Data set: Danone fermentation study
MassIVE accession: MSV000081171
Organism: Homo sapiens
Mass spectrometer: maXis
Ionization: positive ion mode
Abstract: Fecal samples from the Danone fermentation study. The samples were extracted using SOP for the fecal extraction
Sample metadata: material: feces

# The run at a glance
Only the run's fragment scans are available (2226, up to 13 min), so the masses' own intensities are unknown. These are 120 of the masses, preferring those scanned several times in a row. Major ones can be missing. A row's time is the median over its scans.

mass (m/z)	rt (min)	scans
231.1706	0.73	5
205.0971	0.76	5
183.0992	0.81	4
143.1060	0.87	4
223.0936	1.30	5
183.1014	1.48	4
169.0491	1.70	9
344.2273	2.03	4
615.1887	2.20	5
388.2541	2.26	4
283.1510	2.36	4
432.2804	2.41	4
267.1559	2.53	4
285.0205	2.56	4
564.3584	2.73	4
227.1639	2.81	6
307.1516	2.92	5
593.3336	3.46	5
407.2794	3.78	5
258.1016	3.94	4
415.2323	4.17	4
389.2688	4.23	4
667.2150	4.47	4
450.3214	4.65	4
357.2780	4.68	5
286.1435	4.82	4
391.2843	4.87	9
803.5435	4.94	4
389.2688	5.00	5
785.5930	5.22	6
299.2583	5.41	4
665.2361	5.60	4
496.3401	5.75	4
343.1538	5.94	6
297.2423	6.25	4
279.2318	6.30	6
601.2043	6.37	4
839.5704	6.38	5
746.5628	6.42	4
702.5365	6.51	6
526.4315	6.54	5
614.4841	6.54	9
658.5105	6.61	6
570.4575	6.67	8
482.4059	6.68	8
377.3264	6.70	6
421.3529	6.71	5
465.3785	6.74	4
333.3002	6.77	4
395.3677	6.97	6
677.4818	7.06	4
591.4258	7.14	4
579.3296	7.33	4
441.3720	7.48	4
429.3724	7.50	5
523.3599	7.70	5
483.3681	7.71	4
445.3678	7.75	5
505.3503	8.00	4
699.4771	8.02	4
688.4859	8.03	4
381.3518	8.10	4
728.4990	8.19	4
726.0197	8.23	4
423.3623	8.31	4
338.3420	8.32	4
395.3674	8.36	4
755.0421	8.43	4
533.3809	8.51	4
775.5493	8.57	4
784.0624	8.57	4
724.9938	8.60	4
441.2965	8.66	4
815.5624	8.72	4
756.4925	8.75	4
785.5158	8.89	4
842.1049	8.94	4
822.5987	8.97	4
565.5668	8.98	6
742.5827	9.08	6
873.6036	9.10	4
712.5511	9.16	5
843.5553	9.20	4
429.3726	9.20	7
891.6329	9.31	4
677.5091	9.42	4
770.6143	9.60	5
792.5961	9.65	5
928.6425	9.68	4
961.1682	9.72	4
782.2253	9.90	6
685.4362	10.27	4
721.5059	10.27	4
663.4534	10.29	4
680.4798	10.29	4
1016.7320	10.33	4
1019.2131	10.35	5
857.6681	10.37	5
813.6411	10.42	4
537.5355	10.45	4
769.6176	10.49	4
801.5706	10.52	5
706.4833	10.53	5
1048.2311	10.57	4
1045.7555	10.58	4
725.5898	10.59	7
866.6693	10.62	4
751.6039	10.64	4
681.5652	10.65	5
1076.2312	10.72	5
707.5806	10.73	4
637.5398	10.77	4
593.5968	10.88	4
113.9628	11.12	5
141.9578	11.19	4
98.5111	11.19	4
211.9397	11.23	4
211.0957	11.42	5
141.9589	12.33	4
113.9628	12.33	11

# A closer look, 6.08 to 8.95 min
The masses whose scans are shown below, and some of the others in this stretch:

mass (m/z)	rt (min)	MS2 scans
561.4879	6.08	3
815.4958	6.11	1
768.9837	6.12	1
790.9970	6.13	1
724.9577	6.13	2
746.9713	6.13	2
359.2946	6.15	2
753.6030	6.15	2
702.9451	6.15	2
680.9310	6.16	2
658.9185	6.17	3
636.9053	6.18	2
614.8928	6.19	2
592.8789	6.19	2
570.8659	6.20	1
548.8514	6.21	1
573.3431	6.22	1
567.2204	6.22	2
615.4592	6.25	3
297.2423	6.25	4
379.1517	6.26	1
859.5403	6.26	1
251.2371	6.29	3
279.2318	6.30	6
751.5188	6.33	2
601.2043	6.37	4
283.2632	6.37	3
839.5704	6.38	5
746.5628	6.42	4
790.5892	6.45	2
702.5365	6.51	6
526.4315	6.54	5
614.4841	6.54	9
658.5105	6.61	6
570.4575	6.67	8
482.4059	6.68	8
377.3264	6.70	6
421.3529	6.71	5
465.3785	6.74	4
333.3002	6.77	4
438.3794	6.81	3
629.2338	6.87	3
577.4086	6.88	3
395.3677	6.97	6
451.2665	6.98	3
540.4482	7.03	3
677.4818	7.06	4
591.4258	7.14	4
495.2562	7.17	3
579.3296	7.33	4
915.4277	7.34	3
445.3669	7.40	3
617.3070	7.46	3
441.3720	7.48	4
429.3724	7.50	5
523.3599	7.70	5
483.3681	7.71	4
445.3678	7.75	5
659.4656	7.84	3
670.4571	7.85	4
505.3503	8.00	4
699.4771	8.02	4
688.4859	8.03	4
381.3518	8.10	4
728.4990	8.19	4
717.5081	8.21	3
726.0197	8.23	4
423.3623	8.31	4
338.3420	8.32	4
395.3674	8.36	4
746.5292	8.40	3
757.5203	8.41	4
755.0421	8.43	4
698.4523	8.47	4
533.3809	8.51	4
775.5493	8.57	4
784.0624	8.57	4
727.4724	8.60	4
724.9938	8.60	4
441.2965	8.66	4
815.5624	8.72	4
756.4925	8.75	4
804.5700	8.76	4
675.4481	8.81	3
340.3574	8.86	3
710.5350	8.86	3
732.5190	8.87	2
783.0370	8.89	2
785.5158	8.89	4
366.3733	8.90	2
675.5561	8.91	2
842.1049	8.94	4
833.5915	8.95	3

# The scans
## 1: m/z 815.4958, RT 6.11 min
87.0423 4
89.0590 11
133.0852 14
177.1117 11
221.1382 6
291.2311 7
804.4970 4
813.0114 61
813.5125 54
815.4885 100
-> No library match. Formula: undetermined. By mass alone: 133.0852 C6H13O3+, 89.0590 C4H9O2+. Commonly read as 133.0852 (polyethylene glycol unit), 89.0590 (polyethylene glycol unit), though other structures fit.

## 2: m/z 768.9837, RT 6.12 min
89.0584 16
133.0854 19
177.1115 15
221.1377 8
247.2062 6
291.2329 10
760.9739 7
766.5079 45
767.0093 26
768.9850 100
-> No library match. Formula: undetermined. By mass alone: 133.0854 C6H13O3+. Commonly read as 133.0854 (polyethylene glycol unit), though other structures fit.

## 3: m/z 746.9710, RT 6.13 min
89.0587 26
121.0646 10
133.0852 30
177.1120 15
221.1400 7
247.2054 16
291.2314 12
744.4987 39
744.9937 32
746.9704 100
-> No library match. Formula: undetermined. By mass alone: 133.0852 C6H13O3+, 121.0646 C8H9O+. Commonly read as 133.0852 (polyethylene glycol unit), though other structures fit.

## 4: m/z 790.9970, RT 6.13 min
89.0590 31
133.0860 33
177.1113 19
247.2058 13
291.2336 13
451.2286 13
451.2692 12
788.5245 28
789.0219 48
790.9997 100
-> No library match. Formula: undetermined. By mass alone: 89.0590 C4H9O2+. Commonly read as 89.0590 (polyethylene glycol unit), though other structures fit.

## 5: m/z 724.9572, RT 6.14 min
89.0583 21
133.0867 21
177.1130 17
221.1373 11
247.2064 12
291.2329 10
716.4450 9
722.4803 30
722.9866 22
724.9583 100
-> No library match. Formula: undetermined.

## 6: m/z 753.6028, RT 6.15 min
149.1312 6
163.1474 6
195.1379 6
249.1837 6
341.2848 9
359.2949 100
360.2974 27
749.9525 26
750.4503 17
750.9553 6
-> Ion formula C48H81O6+; adduct and structure open. This scan alone may not settle the call.

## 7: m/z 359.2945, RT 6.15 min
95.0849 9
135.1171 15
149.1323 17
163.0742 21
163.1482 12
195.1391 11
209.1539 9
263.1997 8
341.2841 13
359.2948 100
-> Tentatively Lithocholic acid, CC(CCC(=O)O)C1CCC2C3CCC4CC(O)CCC4(C)C3CCC12C (C24H40O3, [M+H-H2O]+).
Ranked candidates for C24H40O3 [M+H-H2O]+:
Lithocholic acid, CC(CCC(=O)O)C1CCC2C3CCC4CC(O)CCC4(C)C3CCC12C: 0.53
CC(CCC(=O)O)C1CCC2C3CCC4(O)CCCCC4(C)C3CCC12C: 0.04
CC(CCC(=O)O)C1CCC2C3CCC4CCCC(O)C4(C)C3CCC12C: 0.04
other: 0.39
Assigned peaks:
359.2948 precursor
263.1997 C17H27O2+ (C7H12 lost)
163.1482 C12H19+ (C12H20O2 lost)
163.0742 C10H11O2+ (C14H28 lost)
149.1323 C11H17+
135.1171 C10H15+
95.0849 C7H11+

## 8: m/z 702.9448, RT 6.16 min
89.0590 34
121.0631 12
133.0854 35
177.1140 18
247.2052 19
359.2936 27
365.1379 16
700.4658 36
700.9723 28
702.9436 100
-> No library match. Formula: undetermined. By mass alone: 133.0854 C6H13O3+, 89.0590 C4H9O2+. Commonly read as 133.0854 (polyethylene glycol unit), 89.0590 (polyethylene glycol unit), though other structures fit.

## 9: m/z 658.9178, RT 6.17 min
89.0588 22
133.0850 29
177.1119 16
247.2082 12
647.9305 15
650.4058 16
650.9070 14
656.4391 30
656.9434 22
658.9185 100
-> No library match. Formula: undetermined. By mass alone: 133.0850 C6H13O3+, 89.0588 C4H9O2+. Commonly read as 133.0850 (polyethylene glycol unit), 89.0588 (polyethylene glycol unit), though other structures fit.

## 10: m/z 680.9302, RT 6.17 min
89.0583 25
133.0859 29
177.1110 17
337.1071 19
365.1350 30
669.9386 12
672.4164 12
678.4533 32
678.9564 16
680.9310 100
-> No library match. Formula: undetermined. By mass alone: 133.0859 C6H13O3+. Commonly read as 133.0859 (polyethylene glycol unit), though other structures fit.

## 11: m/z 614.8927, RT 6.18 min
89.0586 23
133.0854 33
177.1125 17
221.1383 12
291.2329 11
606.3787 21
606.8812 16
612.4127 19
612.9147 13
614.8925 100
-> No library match. Formula: undetermined. By mass alone: 133.0854 C6H13O3+. Commonly read as 133.0854 (polyethylene glycol unit), though other structures fit.

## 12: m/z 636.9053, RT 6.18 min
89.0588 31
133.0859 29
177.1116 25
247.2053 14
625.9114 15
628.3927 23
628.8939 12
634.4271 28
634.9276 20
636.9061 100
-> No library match. Formula: undetermined. By mass alone: 133.0859 C6H13O3+, 89.0588 C4H9O2+. Commonly read as 133.0859 (polyethylene glycol unit), 89.0588 (polyethylene glycol unit), though other structures fit.

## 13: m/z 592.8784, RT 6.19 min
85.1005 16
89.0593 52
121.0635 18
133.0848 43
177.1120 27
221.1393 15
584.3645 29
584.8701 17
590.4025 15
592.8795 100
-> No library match. Formula: undetermined. By mass alone: 89.0593 C4H9O2+, 85.1005 C6H13+. Commonly read as 89.0593 (polyethylene glycol unit), though other structures fit.

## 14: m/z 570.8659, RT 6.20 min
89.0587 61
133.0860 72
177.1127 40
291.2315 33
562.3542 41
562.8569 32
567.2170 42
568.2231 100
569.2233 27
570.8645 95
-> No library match. Formula: undetermined. By mass alone: 89.0587 C4H9O2+. Commonly read as 89.0587 (polyethylene glycol unit), though other structures fit.

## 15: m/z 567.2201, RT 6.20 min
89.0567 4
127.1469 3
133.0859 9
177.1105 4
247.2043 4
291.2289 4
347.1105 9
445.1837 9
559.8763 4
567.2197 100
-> Tentatively 10-Deacetylbaccatin III, CC(=O)OC12COC1CC(O)C1(C)C(=O)C(O)C3=C(C)C(O)CC(O)(C(OC(=O)c4ccccc4)C21)C3(C)C (C29H36O10, [M+Na]+).
Ranked candidates for C29H36O10 [M+Na]+:
10-Deacetylbaccatin III, CC(=O)OC12COC1CC(O)C1(C)C(=O)C(O)C3=C(C)C(O)CC(O)(C(OC(=O)c4ccccc4)C21)C3(C)C: 0.50
C=C(C)C12OC3(C)OC1C1C(O)C(C)(O)C(O)C4(O)C(O)C(C)=CC4C1(O3)C(C)C2OC(=O)c1ccccc1: 0.05
other: 0.45
Assigned peaks:
567.2197 precursor
445.1837 C24H29O8+ (C5H7NaO2 lost)
347.1105 C18H19O7+
247.2043 C17H27O+
177.1105 C8H17O4+
133.0859 C6H13O3+
127.1469 C9H19+

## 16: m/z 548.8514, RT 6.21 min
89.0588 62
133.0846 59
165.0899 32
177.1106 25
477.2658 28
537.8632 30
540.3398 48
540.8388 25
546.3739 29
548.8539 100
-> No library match. Formula: undetermined. By mass alone: 89.0588 C4H9O2+. Commonly read as 89.0588 (polyethylene glycol unit), though other structures fit.

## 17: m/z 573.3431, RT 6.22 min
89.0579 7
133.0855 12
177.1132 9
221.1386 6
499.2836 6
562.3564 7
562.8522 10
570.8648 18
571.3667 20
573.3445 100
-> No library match. Formula: undetermined. By mass alone: 133.0855 C6H13O3+. Commonly read as 133.0855 (polyethylene glycol unit), though other structures fit.

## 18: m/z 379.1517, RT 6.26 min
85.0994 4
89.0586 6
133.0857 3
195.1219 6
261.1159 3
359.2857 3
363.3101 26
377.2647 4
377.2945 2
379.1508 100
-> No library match. Formula: undetermined. By mass alone: 133.0857 C6H13O3+.

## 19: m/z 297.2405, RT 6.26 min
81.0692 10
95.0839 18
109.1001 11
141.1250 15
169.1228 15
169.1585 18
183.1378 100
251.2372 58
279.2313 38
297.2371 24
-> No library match. Formula: undetermined. By mass alone: 169.1585 C11H21O+, 81.0692 C6H9+.

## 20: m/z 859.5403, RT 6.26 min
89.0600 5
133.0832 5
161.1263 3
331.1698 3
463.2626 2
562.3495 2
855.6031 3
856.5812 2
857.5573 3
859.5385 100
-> Ion formula probably C43H80NaO15+. This scan alone may not settle the call.

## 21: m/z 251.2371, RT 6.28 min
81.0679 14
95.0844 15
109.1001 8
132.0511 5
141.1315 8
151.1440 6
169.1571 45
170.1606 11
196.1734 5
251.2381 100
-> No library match. Formula: undetermined.

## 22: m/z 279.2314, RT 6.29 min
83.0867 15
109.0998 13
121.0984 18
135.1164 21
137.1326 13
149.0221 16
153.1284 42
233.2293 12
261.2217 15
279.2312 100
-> Ion formula C18H31O2+; adduct and structure open.

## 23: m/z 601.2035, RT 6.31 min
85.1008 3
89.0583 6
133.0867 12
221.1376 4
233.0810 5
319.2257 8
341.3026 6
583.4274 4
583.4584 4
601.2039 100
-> Ion formula probably C32H34NaO10+. This scan alone may not settle the call.

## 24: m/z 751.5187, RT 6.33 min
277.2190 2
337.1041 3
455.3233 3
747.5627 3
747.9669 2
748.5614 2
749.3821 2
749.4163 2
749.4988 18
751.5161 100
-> Ion formula probably C37H76NaO13+. This ion alone may not settle the call.

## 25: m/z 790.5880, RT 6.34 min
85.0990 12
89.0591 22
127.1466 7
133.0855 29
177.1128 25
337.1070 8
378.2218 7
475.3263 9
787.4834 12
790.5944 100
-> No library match. Formula: undetermined. By mass alone: 133.0855 C6H13O3+, 89.0591 C4H9O2+. Commonly read as 133.0855 (polyethylene glycol unit), 89.0591 (polyethylene glycol unit), though other structures fit.

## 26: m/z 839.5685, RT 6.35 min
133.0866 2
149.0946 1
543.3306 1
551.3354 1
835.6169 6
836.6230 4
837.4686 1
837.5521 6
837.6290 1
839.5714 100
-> Ion formula probably C41H84NaO15+. This ion alone may not settle the call.

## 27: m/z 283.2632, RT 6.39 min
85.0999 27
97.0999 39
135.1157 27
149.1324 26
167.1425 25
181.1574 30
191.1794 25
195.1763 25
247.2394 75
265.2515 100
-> Likely formula C18H34O2 ([M+H]+, ion C18H35O2+). This scan alone may not settle the call.
Assigned peaks:
265.2515 C18H33O+ (H2O lost)
181.1574 C12H21O+ (C6H14O lost)
167.1425 C11H19O+ (C7H16O lost)
149.1324 C11H17+
135.1157 C10H15+
97.0999 C7H13+ (C11H22O2 lost)
85.0999 C6H13+ (C12H22O2 lost)

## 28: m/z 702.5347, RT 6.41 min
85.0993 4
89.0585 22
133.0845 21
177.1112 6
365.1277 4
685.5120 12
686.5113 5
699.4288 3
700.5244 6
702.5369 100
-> Ion formula probably C35H76NO12+. This scan alone may not settle the call.
Ranked candidates for C35H72O12 [M+NH4]+:
CCCCCCCCCCCCCOCCOCCOCCOCCOCCOCCOCCOCCOCCOCCOCCO: 0.14
other: 0.86
Assigned peaks:
702.5369 precursor
177.1112 C8H17O4+
133.0845 C6H13O3+
89.0585 C4H9O2+

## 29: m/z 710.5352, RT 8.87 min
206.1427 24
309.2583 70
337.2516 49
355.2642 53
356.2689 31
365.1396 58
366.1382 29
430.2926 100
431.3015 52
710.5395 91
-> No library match. Formula: undetermined.

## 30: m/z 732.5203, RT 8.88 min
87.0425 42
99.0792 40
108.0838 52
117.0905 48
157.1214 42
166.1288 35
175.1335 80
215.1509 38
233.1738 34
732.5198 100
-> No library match. Formula: undetermined. By mass alone: 157.1214 C9H17O2+, 117.0905 C6H13O2+.

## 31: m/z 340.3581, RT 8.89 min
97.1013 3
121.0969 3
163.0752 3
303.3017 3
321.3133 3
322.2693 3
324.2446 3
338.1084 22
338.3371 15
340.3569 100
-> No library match. Formula: undetermined. By mass alone: 121.0969 C4H13N2O2+, 97.1013 C7H13+.

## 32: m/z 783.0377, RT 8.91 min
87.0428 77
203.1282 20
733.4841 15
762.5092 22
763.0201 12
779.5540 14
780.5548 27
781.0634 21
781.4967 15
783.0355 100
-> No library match. Formula: undetermined.

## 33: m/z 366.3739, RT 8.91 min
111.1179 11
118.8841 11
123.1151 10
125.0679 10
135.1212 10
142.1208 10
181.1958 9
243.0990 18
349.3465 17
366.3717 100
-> Ion formula C24H48NO+; adduct and structure open. This scan alone may not settle the call.

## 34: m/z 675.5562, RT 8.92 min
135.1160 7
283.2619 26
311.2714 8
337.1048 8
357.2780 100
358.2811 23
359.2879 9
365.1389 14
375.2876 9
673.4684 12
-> Likely formula C42H74O6 ([M+H]+, ion C42H75O6+).
Ranked candidates for C42H74O6 [M+H]+:
CCCCCCC(O)CCCCCCCCCCC(=O)OC1CCC2(C)C(CCC3C2CC(O)C2(C)C(C(C)CCC(=O)O)CCC32)C1 (in silico): 0.08
CCCCCCC(O)CCCCCCCCCCC(=O)OC1CCC2(C)C(C1)CC(O)C1C2CCC2(C)C(C(C)CCC(=O)O)CCC12 (in silico): 0.06
other: 0.86
Assigned peaks:
375.2876 C24H39O3+
357.2780 C24H37O2+
311.2714 C23H35+
283.2619 C18H35O2+
135.1160 C10H15+

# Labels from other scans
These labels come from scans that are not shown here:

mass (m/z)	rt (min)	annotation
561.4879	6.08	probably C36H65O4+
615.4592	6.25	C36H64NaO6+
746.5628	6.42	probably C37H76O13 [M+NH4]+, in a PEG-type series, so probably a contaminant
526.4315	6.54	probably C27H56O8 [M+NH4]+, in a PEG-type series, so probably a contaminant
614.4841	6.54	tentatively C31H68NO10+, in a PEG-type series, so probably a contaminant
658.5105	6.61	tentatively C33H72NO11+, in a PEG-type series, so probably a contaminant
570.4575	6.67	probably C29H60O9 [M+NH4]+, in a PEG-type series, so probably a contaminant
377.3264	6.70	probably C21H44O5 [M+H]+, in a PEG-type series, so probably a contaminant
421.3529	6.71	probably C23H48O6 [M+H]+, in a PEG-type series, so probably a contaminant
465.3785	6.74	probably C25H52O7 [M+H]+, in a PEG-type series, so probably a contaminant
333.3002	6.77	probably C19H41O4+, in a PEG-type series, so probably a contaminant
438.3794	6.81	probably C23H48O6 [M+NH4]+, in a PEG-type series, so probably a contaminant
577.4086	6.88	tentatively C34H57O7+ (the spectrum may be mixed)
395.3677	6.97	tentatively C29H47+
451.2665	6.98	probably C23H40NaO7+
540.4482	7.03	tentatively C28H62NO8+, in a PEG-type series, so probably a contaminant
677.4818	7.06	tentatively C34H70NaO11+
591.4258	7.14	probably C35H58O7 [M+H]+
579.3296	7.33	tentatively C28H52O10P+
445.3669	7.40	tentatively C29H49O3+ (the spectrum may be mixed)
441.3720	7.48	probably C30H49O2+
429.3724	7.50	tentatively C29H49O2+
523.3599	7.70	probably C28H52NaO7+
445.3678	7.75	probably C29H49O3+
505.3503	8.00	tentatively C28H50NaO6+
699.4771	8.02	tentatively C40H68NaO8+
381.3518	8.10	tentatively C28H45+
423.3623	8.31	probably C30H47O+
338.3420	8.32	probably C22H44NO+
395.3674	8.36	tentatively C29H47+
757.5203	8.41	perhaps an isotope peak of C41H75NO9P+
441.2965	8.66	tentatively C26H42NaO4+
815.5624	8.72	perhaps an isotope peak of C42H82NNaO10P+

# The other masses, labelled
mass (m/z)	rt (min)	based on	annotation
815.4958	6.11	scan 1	not assigned
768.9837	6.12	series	likely a PEG-type polymer or detergent, in a series 44.026 Da apart in neutral mass
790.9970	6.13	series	likely a PEG-type polymer or detergent, in a series 44.026 Da apart in neutral mass
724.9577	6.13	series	likely a PEG-type polymer or detergent, in a series 44.026 Da apart in neutral mass
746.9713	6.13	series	likely a PEG-type polymer or detergent, in a series 44.026 Da apart in neutral mass
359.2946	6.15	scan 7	tentatively Lithocholic acid, C24H40O3 [M+H-H2O]+
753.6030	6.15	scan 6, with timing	probably [2M+H]+ of the molecule that gives 359.2946 (tentatively Lithocholic acid)
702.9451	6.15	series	likely a PEG-type polymer or detergent, in a series 44.026 Da apart in neutral mass
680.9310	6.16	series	likely a PEG-type polymer or detergent, in a series 44.026 Da apart in neutral mass
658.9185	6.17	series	likely a PEG-type polymer or detergent, in a series 44.026 Da apart in neutral mass
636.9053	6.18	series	likely a PEG-type polymer or detergent, in a series 44.026 Da apart in neutral mass
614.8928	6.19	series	likely a PEG-type polymer or detergent, in a series 44.026 Da apart in neutral mass
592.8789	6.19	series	likely a PEG-type polymer or detergent, in a series 44.026 Da apart in neutral mass
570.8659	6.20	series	likely a PEG-type polymer or detergent, in a series 44.026 Da apart in neutral mass
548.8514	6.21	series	likely a PEG-type polymer or detergent, in a series 44.026 Da apart in neutral mass
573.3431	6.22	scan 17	not assigned
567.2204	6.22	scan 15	tentatively 10-Deacetylbaccatin III, C29H36O10 [M+Na]+
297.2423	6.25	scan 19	not assigned
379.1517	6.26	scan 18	not assigned
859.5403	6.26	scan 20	tentatively C43H80NaO15+
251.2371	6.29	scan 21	not assigned
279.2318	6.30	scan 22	probably C18H31O2+
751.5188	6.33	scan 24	tentatively C37H76NaO13+
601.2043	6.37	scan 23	tentatively C32H34NaO10+
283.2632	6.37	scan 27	probably C18H34O2 [M+H]+
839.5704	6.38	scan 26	tentatively C41H84NaO15+
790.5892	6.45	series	likely a PEG-type polymer or detergent, in a series 44.026 Da apart in neutral mass
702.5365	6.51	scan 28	tentatively C35H76NO12+, in a PEG-type series, so probably a contaminant
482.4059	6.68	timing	probably [M+NH4]+ of the molecule that gives 465.3785 (C25H52O7), in a PEG-type series, so probably a contaminant
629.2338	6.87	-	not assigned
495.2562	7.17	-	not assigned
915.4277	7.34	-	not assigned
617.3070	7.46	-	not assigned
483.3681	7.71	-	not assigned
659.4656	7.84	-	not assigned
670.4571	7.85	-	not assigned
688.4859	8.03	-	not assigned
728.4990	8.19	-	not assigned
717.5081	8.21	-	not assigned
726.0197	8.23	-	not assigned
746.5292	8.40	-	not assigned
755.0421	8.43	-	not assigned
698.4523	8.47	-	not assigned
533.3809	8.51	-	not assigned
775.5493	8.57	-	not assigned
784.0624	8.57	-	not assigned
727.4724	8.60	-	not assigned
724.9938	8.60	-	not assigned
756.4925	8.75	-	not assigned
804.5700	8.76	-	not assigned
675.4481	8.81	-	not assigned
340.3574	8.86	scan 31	not assigned
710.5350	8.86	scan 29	not assigned
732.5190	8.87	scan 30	not assigned
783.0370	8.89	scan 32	not assigned
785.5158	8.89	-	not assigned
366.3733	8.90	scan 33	probably C24H48NO+
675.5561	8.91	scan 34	probably C42H74O6 [M+H]+
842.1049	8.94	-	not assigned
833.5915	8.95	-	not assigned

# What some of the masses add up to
- At 6.15 min, 2 masses probably come from one molecule, tentatively Lithocholic acid (C24H40O3): 359.2946 [M+H-H2O]+ and 753.6030 [2M+H]+.
- At 6.74 min, 2 masses probably come from one molecule, C25H52O7, in a PEG-type series, so probably a contaminant: 465.3785 [M+H]+ and 482.4059 [M+NH4]+.